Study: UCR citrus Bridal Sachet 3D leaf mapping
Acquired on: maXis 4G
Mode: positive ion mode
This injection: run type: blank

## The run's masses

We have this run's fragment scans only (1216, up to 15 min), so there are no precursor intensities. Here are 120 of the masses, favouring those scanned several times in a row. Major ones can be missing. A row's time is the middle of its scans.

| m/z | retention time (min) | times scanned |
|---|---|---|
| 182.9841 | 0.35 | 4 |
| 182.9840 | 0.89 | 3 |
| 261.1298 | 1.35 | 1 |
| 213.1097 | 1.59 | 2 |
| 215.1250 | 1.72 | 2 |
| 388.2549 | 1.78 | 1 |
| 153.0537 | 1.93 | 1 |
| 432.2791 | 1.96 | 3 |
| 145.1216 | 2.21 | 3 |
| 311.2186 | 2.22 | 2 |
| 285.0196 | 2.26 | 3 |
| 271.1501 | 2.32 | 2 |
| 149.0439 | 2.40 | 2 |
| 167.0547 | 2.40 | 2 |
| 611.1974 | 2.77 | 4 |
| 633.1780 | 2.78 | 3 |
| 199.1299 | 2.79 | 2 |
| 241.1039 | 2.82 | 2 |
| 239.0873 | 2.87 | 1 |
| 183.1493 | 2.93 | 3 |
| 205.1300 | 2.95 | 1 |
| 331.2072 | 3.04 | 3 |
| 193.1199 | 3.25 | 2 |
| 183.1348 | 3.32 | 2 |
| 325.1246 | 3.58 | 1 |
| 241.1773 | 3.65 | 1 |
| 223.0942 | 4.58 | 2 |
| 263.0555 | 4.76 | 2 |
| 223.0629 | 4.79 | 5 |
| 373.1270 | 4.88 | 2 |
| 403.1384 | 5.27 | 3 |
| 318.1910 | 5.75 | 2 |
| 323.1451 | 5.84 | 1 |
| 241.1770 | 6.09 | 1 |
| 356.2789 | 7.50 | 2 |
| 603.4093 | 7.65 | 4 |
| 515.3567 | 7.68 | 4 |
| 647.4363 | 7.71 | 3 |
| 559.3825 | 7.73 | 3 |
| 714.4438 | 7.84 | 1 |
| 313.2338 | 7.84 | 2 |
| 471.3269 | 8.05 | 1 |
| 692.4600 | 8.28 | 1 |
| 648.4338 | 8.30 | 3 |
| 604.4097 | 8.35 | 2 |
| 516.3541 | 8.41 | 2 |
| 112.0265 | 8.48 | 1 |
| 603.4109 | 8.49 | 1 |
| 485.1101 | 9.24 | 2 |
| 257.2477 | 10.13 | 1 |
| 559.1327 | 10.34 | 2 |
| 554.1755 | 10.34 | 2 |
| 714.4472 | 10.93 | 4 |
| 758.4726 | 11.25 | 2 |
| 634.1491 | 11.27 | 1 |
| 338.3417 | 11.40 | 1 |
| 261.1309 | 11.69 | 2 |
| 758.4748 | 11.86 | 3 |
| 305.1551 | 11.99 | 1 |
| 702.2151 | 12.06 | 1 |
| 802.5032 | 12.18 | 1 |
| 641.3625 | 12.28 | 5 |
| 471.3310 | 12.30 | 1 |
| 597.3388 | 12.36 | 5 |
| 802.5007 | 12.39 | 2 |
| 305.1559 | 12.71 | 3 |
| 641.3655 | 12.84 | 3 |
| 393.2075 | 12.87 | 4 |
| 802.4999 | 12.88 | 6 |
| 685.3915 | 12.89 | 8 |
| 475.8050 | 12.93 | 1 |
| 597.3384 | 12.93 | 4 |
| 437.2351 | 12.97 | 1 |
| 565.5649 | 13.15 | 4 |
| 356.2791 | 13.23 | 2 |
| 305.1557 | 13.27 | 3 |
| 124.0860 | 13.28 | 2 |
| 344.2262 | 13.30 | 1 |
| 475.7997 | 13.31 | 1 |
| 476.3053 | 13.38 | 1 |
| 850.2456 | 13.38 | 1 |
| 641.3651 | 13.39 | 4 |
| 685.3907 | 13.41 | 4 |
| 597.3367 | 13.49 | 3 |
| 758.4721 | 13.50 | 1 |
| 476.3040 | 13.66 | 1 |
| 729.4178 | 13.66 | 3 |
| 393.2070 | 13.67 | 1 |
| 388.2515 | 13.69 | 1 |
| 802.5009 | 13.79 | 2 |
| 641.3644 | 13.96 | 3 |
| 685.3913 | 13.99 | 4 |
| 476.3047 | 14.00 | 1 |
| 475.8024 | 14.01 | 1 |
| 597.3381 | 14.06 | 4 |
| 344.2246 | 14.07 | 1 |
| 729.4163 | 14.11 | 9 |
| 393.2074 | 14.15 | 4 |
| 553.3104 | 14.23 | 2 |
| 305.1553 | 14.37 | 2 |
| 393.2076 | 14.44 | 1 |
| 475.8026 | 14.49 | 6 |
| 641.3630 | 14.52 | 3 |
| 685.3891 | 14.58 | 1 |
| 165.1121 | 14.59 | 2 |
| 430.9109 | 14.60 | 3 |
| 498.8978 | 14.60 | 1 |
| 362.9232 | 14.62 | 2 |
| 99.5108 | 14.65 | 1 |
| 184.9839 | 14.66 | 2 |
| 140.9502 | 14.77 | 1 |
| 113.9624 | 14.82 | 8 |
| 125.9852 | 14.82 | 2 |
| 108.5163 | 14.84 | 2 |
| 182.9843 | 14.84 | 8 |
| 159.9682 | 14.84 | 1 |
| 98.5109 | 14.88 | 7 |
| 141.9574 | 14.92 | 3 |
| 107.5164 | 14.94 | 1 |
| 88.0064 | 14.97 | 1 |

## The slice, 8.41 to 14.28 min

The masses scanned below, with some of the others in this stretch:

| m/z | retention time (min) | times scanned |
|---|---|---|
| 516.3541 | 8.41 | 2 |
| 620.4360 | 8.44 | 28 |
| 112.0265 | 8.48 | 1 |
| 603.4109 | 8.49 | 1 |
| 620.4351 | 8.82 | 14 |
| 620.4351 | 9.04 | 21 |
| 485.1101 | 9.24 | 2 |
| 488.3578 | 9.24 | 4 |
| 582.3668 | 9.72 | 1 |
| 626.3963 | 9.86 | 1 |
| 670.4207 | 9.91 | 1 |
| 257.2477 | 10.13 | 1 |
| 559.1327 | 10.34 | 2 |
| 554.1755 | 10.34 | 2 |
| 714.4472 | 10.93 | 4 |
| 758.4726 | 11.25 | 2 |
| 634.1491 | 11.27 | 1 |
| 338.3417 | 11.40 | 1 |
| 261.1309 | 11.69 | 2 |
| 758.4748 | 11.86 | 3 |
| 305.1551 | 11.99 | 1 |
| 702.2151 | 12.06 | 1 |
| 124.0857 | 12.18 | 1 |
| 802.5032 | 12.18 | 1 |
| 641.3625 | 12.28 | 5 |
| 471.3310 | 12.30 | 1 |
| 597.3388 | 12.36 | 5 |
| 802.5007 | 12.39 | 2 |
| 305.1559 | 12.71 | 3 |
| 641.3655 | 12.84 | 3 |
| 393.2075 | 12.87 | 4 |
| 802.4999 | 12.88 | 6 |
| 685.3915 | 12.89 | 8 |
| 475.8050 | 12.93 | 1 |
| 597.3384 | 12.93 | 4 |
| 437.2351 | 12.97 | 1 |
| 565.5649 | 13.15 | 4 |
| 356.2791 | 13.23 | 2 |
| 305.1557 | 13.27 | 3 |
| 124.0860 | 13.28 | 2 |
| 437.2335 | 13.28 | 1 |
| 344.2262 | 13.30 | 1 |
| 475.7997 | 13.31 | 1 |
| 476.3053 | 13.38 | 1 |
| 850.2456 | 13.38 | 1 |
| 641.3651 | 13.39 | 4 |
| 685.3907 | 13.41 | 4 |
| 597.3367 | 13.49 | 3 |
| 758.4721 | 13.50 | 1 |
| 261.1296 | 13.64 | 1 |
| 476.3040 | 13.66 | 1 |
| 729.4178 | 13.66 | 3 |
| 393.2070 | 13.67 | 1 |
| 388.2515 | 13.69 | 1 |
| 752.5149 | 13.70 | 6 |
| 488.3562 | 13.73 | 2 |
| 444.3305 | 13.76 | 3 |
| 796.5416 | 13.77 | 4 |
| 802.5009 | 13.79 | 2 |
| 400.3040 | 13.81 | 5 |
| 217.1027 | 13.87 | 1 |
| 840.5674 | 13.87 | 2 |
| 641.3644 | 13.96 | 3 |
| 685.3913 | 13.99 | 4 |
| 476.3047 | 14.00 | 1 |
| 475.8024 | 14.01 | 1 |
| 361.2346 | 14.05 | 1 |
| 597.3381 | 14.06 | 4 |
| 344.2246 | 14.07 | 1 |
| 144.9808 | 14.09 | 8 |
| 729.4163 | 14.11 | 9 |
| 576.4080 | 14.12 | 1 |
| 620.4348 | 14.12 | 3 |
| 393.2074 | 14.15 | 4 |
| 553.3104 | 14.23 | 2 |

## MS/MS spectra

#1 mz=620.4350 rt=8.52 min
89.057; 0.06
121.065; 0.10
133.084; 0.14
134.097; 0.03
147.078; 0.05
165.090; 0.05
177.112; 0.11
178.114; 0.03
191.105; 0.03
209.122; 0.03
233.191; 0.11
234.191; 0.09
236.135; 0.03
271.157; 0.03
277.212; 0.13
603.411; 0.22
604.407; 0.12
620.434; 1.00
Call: Ion formula C32H62NO10+; adduct and structure open. (p = 0.99). Likely class: Benzene and substituted derivatives.
Annotated peaks: 133.084 C6H13O3+; 191.105 C12H15O2+; 603.411 C32H59O10+ (loss of NH3); 604.407 C31H58NO10+ (loss of CH4); 620.434 C32H62NO10+ (precursor)

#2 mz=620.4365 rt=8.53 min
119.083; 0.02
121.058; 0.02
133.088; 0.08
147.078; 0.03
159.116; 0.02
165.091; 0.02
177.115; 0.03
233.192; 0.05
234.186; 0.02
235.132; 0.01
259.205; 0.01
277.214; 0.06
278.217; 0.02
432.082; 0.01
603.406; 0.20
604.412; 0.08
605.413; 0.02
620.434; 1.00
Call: Ion formula C32H62NO10+; adduct and structure open. (p = 0.99). Likely class: Benzene and substituted derivatives.
Annotated peaks: 159.116 C12H15+; 234.186 C15H24NO+; 235.132 C14H19O3+; 259.205 C18H27O+; 277.214 C18H29O2+; 603.406 C32H59O10+ (loss of NH3); 620.434 C32H62NO10+ (precursor)

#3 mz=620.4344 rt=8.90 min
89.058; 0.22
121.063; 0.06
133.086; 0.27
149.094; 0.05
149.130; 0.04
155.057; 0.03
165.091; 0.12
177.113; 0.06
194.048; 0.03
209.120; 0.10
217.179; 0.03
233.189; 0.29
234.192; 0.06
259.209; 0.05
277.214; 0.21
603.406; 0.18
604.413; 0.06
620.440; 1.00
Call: Ion formula C32H62NO10+; adduct and structure open. (p = 0.99).
Annotated peaks: 133.086 C6H13O3+; 217.179 C12H25O3+; 277.214 C18H29O2+; 603.406 C32H59O10+ (loss of NH3); 620.440 C32H62NO10+ (precursor)

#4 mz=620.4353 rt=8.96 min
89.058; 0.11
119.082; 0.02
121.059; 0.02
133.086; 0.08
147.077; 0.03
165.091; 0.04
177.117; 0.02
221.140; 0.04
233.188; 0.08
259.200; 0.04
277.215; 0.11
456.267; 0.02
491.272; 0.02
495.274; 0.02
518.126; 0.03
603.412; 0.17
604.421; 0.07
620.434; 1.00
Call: Ion formula C32H62NO10+; adduct and structure open. (p = 0.92). Likely class: Phenol ethers.
Annotated peaks: 133.086 C6H13O3+; 277.215 C18H29O2+; 603.412 C32H59O10+ (loss of NH3); 620.434 C32H62NO10+ (precursor)

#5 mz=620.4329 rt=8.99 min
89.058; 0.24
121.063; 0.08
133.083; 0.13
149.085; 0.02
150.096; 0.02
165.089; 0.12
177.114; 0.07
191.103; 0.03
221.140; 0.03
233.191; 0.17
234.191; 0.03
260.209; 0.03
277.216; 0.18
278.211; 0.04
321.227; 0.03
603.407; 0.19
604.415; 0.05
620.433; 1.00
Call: Ion formula C32H62NO10+; adduct and structure open. (p = 0.99).
Annotated peaks: 89.058 C4H9O2+; 277.216 C18H29O2+; 278.211 C17H28NO2+; 321.227 C16H33O6+; 603.407 C32H59O10+ (loss of NH3); 620.433 C32H62NO10+ (precursor)

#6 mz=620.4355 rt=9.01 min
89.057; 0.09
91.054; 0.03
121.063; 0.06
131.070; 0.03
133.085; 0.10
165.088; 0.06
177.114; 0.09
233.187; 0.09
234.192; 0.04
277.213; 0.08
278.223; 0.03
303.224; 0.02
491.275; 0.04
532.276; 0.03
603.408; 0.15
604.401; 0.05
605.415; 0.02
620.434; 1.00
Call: Ion formula C32H62NO10+; adduct and structure open. (p = 0.99).
Annotated peaks: 91.054 C7H7+; 131.070 C6H11O3+; 133.085 C6H13O3+; 277.213 C18H29O2+; 603.408 C32H59O10+ (loss of NH3); 604.401 C31H58NO10+ (loss of CH4); 620.434 C32H62NO10+ (precursor)

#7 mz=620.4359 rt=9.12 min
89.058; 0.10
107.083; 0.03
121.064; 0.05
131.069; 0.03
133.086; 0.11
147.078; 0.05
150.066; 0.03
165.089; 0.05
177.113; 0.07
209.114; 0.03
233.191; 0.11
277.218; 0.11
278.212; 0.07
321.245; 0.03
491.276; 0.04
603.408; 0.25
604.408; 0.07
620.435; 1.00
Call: Ion formula C32H62NO10+; adduct and structure open. (p = 0.99).
Annotated peaks: 131.069 C6H11O3+; 133.086 C6H13O3+; 147.078 C10H11O+; 277.218 C18H29O2+; 278.212 C17H28NO2+; 603.408 C32H59O10+ (loss of NH3); 620.435 C32H62NO10+ (precursor)

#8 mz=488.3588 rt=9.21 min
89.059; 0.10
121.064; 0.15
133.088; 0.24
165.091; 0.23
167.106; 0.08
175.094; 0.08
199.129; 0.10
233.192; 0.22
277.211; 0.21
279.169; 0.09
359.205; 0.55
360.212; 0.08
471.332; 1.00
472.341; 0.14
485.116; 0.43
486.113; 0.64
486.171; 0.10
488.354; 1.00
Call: Ion formula C26H50NO7+; adduct and structure open. (p = 0.97). Likely class: Benzene and substituted derivatives.
Annotated peaks: 167.106 C10H15O2+; 359.205 C18H31O7+; 471.332 C26H47O7+ (loss of NH3); 488.354 C26H50NO7+ (precursor)

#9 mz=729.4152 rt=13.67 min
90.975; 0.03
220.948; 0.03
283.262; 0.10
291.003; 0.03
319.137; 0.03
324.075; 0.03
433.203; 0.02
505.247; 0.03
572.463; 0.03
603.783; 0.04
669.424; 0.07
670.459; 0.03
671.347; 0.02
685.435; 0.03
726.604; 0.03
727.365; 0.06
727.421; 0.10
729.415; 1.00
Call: Ion formula C36H66KO12+; adduct and structure open. This ion alone may not settle the call.

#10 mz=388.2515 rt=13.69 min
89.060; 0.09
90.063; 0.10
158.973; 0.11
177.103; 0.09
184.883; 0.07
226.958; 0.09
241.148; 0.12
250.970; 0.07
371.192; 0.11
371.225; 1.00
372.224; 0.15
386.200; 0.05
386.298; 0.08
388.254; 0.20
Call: [M+NH4]+ of C16H34O9, probably Octaethylene glycol, OCCOCCOCCOCCOCCOCCOCCOCCO. (p = 0.85). Likely class: Organooxygen compounds. This scan alone may not settle the call.
Possible structures for C16H34O9 [M+NH4]+ (probability): 85% Octaethylene glycol, OCCOCCOCCOCCOCCOCCOCCOCCO; 15% none of these
Annotated peaks: 89.060 C4H9O2+ from *CCOCCO; 371.225 C16H35O9+ (loss of NH3); 372.224 C15H34NO9+ (loss of CH4); 388.254 C16H38NO9+ (precursor)

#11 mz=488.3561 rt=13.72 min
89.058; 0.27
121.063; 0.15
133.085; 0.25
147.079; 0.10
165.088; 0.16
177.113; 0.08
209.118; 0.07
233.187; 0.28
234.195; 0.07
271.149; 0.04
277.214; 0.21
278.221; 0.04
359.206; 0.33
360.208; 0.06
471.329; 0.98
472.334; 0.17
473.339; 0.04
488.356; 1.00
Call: [M+NH4]+ of C26H46O7, probably CC(C)(C)CC(C)(C)c1ccc(OCCOCCOCCOCCOCCOCCO)cc1. (p = 0.76).
Possible structures for C26H46O7 [M+NH4]+ (probability): 76% CC(C)(C)CC(C)(C)c1ccc(OCCOCCOCCOCCOCCOCCO)cc1; 24% none of these
Annotated peaks: 147.079 C10H11O+; 359.206 C18H31O7+ from *c1ccc(OCCOCCOCCOCCOCCOCCO)cc1; 471.329 C26H47O7+ (loss of NH3); 488.356 C26H50NO7+ (precursor)

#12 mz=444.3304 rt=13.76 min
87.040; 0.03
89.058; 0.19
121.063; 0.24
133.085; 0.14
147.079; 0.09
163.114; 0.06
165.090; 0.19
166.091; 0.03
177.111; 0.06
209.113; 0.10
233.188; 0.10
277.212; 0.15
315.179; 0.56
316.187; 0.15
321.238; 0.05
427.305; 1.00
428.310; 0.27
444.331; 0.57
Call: [M+NH4]+ of C24H42O6, probably CC(C)(C)CC(C)(C)c1ccc(OCCOCCOCCOCCOCCO)cc1. (p = 0.74).
Possible structures for C24H42O6 [M+NH4]+ (probability): 74% CC(C)(C)CC(C)(C)c1ccc(OCCOCCOCCOCCOCCO)cc1; 5% CCCCCC(C)(C)c1ccc(OCCOCCOCCOCCOCCO)cc1; 21% none of these
Annotated peaks: 147.079 C10H11O+; 315.179 C16H27O6+ from *c1ccc(OCCOCCOCCOCCOCCO)cc1; 427.305 C24H43O6+ (loss of NH3); 444.331 C24H46NO6+ (precursor)

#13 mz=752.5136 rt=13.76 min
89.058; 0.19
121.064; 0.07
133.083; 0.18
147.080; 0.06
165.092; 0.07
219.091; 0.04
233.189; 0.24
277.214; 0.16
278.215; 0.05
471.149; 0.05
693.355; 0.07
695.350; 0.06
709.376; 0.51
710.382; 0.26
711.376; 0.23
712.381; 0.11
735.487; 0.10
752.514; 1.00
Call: Ion formula C38H74NO13+; adduct and structure open.

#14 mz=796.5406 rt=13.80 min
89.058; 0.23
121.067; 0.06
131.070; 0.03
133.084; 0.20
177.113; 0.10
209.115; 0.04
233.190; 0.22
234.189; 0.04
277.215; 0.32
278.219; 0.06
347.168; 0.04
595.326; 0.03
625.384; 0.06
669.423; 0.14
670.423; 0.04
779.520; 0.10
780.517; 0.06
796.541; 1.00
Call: Ion formula C40H78NO14+; adduct and structure open. This scan alone may not settle the call. (p = 0.95).
Annotated peaks: 89.058 C4H9O2+; 131.070 C6H11O3+; 133.084 C6H13O3+; 209.115 C12H17O3+; 277.215 C18H29O2+; 347.168 C16H27O8+; 595.326 C28H51O13+; 796.541 C40H78NO14+ (precursor)

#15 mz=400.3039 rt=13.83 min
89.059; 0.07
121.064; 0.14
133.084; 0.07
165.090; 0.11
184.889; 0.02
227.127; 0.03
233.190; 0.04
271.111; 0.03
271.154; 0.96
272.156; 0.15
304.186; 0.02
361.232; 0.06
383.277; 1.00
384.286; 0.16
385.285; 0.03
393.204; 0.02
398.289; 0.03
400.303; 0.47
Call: Tentatively Triton X-45(n=4), CC(C)(C)CC(C)(C)c1ccc(OCCOCCOCCOCCO)cc1 (C22H38O5, [M+NH4]+). (p = 0.67).
Possible structures for C22H38O5 [M+NH4]+ (probability): 67% Triton X-45(n=4), CC(C)(C)CC(C)(C)c1ccc(OCCOCCOCCOCCO)cc1; 3% CCCCCC(C)(C)c1ccc(OCCOCCOCCOCCO)cc1; 30% none of these
Annotated peaks: 271.154 C14H23O5+; 383.277 C22H39O5+ (loss of NH3); 400.303 C22H42NO5+ (precursor)

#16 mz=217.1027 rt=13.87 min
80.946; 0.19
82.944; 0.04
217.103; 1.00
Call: Likely inorganic or metal-containing ion. This scan alone may not settle the call. (p = 0.74)

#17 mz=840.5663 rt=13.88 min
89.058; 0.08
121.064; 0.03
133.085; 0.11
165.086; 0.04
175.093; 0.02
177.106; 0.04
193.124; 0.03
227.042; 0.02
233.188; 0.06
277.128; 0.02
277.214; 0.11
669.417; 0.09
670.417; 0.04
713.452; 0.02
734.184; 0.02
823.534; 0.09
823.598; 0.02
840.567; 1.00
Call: Ion formula C42H82NO15+; adduct and structure open. This scan alone may not settle the call. (p = 0.91).
Annotated peaks: 89.058 C4H9O2+; 133.085 C6H13O3+; 277.128 C12H21O7+; 277.214 C18H29O2+; 823.534 C42H79O15+ (loss of NH3); 840.567 C42H82NO15+ (precursor)

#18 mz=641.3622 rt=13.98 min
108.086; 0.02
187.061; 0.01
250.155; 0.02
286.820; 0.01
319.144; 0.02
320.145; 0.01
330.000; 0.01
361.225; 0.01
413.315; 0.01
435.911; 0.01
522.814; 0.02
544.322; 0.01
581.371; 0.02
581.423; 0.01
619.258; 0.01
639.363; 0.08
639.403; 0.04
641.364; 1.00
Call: Ion formula probably C32H58KO10+. This ion alone may not settle the call.

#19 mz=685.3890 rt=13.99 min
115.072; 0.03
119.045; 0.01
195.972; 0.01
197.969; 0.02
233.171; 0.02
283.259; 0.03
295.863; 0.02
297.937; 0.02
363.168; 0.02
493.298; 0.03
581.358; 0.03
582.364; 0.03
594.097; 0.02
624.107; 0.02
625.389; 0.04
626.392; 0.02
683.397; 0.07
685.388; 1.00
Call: Ion formula C34H62KO11+; adduct and structure open. This ion alone may not settle the call.

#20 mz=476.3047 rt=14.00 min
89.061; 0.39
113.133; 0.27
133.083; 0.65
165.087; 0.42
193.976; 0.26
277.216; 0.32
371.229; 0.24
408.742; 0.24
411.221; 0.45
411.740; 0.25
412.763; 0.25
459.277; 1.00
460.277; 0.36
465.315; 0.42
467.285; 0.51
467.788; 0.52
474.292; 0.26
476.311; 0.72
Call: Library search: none. Formula: undetermined. Mass differences fit NH3 to 459.277. Small ions: 113.133 C8H17+.

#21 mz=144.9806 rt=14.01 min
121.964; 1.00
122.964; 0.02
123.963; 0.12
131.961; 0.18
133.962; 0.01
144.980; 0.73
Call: Likely inorganic or metal-containing ion. This scan alone may not settle the call. (p = 0.77)

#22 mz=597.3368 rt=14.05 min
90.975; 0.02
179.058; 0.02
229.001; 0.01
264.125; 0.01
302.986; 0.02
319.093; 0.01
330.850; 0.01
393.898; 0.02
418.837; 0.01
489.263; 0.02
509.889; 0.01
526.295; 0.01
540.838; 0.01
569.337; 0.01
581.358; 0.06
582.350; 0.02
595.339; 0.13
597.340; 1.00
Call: Ion formula C30H54KO9+; adduct and structure open. This ion alone may not settle the call.

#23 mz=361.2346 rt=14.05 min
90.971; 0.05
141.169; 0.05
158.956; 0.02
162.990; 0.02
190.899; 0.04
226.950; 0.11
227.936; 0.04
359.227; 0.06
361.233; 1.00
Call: Ion formula probably C20H34NaO4+. This scan alone may not settle the call.

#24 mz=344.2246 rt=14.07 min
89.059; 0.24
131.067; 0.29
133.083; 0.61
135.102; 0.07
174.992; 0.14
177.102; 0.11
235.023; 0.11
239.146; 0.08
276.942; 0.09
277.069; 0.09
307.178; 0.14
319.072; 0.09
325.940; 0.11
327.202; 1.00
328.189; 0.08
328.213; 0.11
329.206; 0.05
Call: Ion formula C14H34NO8+; adduct and structure open. This scan alone may not settle the call. Much of the strong signal is not assigned to this ion.

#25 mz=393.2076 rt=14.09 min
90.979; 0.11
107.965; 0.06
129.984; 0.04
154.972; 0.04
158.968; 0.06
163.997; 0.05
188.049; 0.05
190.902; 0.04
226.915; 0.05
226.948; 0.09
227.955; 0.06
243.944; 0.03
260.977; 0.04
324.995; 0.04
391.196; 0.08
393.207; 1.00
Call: Ion formula probably C16H34NaO9+. This ion alone may not settle the call.

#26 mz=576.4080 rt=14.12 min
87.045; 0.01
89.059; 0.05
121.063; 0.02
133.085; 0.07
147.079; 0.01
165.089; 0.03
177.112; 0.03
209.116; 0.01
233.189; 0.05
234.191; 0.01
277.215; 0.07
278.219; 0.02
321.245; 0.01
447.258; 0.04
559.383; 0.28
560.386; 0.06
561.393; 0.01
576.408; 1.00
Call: [M+NH4]+ of C30H54O9, probably Anapoe-X-114, CC(C)(C)CC(C)(C)c1ccc(OCCOCCOCCOCCOCCOCCOCCOCCO)cc1. (p = 0.75).
Possible structures for C30H54O9 [M+NH4]+ (probability): 75% Anapoe-X-114, CC(C)(C)CC(C)(C)c1ccc(OCCOCCOCCOCCOCCOCCOCCOCCO)cc1; 4% CCCCCCCCc1ccc(OCCOCCOCCOCCOCCOCCOCCOCCO)cc1; 21% none of these
Annotated peaks: 89.059 C4H9O2+ from *CCOCCO; 133.085 C6H13O3+ from *CCOCCOCCO; 147.079 C10H11O+; 209.116 C12H17O3+; 277.215 C18H29O2+ from *CCOCCOc1ccc(C(C)(C)CC(C)(C)C)cc1; 447.258 C22H39O9+ from *c1ccc(OCCOCCOCCOCCOCCOCCOCCOCCO)cc1; 559.383 C30H55O9+ (loss of NH3); 576.408 C30H58NO9+ (precursor)

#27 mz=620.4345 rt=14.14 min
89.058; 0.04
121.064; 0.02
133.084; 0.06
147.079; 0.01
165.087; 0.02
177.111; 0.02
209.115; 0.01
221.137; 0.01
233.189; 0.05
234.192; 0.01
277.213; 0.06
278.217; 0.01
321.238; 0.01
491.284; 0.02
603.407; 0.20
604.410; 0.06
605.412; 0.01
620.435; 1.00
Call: Tentatively Igepal CA, CC(C)(C)CC(C)(C)c1ccc(OCCOCCOCCOCCOCCOCCOCCOCCOCCO)cc1 (C32H58O10, [M+NH4]+). (p = 0.60).
Possible structures for C32H58O10 [M+NH4]+ (probability): 60% Igepal CA, CC(C)(C)CC(C)(C)c1ccc(OCCOCCOCCOCCOCCOCCOCCOCCOCCO)cc1; 13% CCCCCCCCc1ccc(OCCOCCOCCOCCOCCOCCOCCOCCOCCO)cc1; 27% none of these
Annotated peaks: 89.058 C4H9O2+; 133.084 C6H13O3+; 147.079 C10H11O+; 209.115 C12H17O3+; 221.137 C10H21O5+; 277.213 C18H29O2+; 491.284 C24H43O10+; 603.407 C32H59O10+ (loss of NH3); 620.435 C32H62NO10+ (precursor)

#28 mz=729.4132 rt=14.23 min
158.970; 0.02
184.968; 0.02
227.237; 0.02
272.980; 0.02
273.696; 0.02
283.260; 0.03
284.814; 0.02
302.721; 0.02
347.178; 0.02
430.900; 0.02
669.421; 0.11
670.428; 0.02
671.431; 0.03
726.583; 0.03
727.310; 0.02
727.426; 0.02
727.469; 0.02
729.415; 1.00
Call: Ion formula C36H66KO12+; adduct and structure open. This ion alone may not settle the call.

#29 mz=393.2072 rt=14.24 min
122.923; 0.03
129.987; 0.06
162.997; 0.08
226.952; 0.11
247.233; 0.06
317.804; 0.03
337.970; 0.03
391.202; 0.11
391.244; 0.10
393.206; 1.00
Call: Ion formula C16H34NaO9+; adduct and structure open. This ion alone may not settle the call.

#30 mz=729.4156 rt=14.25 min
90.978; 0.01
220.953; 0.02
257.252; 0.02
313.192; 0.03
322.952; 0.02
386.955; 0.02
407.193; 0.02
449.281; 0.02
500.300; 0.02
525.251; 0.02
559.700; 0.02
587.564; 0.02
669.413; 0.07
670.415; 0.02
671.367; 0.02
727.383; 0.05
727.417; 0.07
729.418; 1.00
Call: Ion formula C36H66KO12+; adduct and structure open. This ion alone may not settle the call.

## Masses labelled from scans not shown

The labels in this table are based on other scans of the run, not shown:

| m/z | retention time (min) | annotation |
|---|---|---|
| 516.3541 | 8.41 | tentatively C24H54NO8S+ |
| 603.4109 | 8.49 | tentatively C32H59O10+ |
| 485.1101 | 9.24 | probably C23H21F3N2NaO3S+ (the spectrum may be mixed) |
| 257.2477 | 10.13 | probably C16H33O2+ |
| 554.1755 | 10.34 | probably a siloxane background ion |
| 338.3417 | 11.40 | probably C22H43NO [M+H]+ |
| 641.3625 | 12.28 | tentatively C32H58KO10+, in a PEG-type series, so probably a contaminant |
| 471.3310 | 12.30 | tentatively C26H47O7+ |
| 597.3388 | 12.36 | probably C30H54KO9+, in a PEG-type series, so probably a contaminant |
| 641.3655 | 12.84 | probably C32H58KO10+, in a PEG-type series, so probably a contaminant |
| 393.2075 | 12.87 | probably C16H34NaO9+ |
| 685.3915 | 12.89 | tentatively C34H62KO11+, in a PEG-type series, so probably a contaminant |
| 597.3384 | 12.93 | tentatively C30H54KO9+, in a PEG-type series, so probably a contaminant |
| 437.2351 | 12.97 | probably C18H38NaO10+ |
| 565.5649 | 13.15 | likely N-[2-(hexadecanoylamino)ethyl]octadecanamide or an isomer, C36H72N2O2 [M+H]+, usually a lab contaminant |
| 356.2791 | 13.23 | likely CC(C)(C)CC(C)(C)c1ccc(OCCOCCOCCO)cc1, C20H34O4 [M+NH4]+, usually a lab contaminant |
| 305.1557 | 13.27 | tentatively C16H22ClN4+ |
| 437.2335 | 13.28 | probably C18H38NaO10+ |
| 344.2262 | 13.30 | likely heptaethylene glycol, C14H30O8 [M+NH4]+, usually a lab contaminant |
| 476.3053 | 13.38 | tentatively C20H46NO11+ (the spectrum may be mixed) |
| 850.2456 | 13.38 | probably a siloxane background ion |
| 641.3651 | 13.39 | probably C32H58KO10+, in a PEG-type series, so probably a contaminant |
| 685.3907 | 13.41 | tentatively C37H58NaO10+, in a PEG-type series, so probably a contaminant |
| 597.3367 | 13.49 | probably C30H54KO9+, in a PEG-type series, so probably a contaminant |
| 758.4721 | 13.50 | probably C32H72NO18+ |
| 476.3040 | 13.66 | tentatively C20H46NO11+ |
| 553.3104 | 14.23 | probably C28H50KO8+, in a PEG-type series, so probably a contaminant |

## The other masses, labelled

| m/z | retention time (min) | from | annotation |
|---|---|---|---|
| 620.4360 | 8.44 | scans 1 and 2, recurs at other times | C32H62NO10+ (perhaps background, or a peak's tail) |
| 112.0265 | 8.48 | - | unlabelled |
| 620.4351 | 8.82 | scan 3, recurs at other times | C32H62NO10+ (perhaps background, or a peak's tail) |
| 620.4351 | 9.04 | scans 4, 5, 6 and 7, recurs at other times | C32H62NO10+ (perhaps background, or a peak's tail) |
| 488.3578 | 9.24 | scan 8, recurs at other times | C26H50NO7+ (perhaps background, or a peak's tail) |
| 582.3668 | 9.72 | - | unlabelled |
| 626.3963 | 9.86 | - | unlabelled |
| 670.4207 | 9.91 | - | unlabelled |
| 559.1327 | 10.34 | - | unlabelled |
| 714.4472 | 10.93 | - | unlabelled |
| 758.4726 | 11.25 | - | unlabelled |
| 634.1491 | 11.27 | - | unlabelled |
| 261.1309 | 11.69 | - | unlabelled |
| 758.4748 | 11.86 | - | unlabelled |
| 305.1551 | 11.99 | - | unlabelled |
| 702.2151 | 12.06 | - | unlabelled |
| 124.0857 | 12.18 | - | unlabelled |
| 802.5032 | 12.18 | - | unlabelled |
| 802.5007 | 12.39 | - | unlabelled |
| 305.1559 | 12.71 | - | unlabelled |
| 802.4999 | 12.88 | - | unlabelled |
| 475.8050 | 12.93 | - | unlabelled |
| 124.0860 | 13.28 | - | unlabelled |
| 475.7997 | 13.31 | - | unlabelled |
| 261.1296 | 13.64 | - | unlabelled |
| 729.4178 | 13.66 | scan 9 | probably C36H66KO12+, in a PEG-type series, so probably a contaminant |
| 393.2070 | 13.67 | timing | probably [M+Na]+ of the molecule that gives 388.2515 (likely Octaethylene glycol), usually a lab contaminant |
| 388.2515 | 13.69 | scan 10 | likely Octaethylene glycol, C16H34O9 [M+NH4]+, usually a lab contaminant |
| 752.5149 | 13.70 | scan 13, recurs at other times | probably C38H74NO13+ (perhaps background, or a peak's tail) |
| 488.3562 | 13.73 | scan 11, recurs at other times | likely CC(C)(C)CC(C)(C)c1ccc(OCCOCCOCCOCCOCCOCCO)cc1, C26H46O7 [M+NH4]+, usually a lab contaminant (perhaps background, or a peak's tail) |
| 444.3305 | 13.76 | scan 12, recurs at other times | likely CC(C)(C)CC(C)(C)c1ccc(OCCOCCOCCOCCOCCO)cc1, C24H42O6 [M+NH4]+, usually a lab contaminant (perhaps background, or a peak's tail) |
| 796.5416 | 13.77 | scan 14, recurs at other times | probably C40H78NO14+ (perhaps background, or a peak's tail) |
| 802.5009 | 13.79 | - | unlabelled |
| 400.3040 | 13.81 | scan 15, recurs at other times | tentatively Triton X-45(n=4), C22H38O5 [M+NH4]+, usually a lab contaminant (perhaps background, or a peak's tail) |
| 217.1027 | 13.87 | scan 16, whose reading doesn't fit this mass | unlabelled |
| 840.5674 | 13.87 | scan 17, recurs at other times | probably C42H82NO15+ (perhaps background, or a peak's tail) |
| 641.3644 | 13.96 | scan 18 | tentatively C32H58KO10+, in a PEG-type series, so probably a contaminant |
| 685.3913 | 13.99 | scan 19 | probably C34H62KO11+, in a PEG-type series, so probably a contaminant |
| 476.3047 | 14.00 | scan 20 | unlabelled |
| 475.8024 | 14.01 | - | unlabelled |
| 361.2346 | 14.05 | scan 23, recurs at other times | tentatively C20H34NaO4+ (perhaps background, or a peak's tail) |
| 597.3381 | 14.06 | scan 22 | probably C30H54KO9+, in a PEG-type series, so probably a contaminant |
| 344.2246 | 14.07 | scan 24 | probably C14H34NO8+ (the spectrum may be mixed) |
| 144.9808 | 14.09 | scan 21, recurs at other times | probably an inorganic or metal-containing ion (perhaps background, or a peak's tail) |
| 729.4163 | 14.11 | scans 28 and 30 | probably C36H66KO12+, in a PEG-type series, so probably a contaminant |
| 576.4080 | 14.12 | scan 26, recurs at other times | likely Anapoe-X-114, C30H54O9 [M+NH4]+, usually a lab contaminant (perhaps background, or a peak's tail) |
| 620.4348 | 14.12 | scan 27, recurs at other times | tentatively Igepal CA, C32H58O10 [M+NH4]+, usually a lab contaminant (perhaps background, or a peak's tail) |
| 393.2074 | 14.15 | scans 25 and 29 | tentatively C16H34NaO9+ |

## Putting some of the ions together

- At 13.69 min, 2 masses probably come from one molecule, likely Octaethylene glycol (C16H34O9), usually a lab contaminant: 388.2515 [M+NH4]+ and 393.2070 [M+Na]+.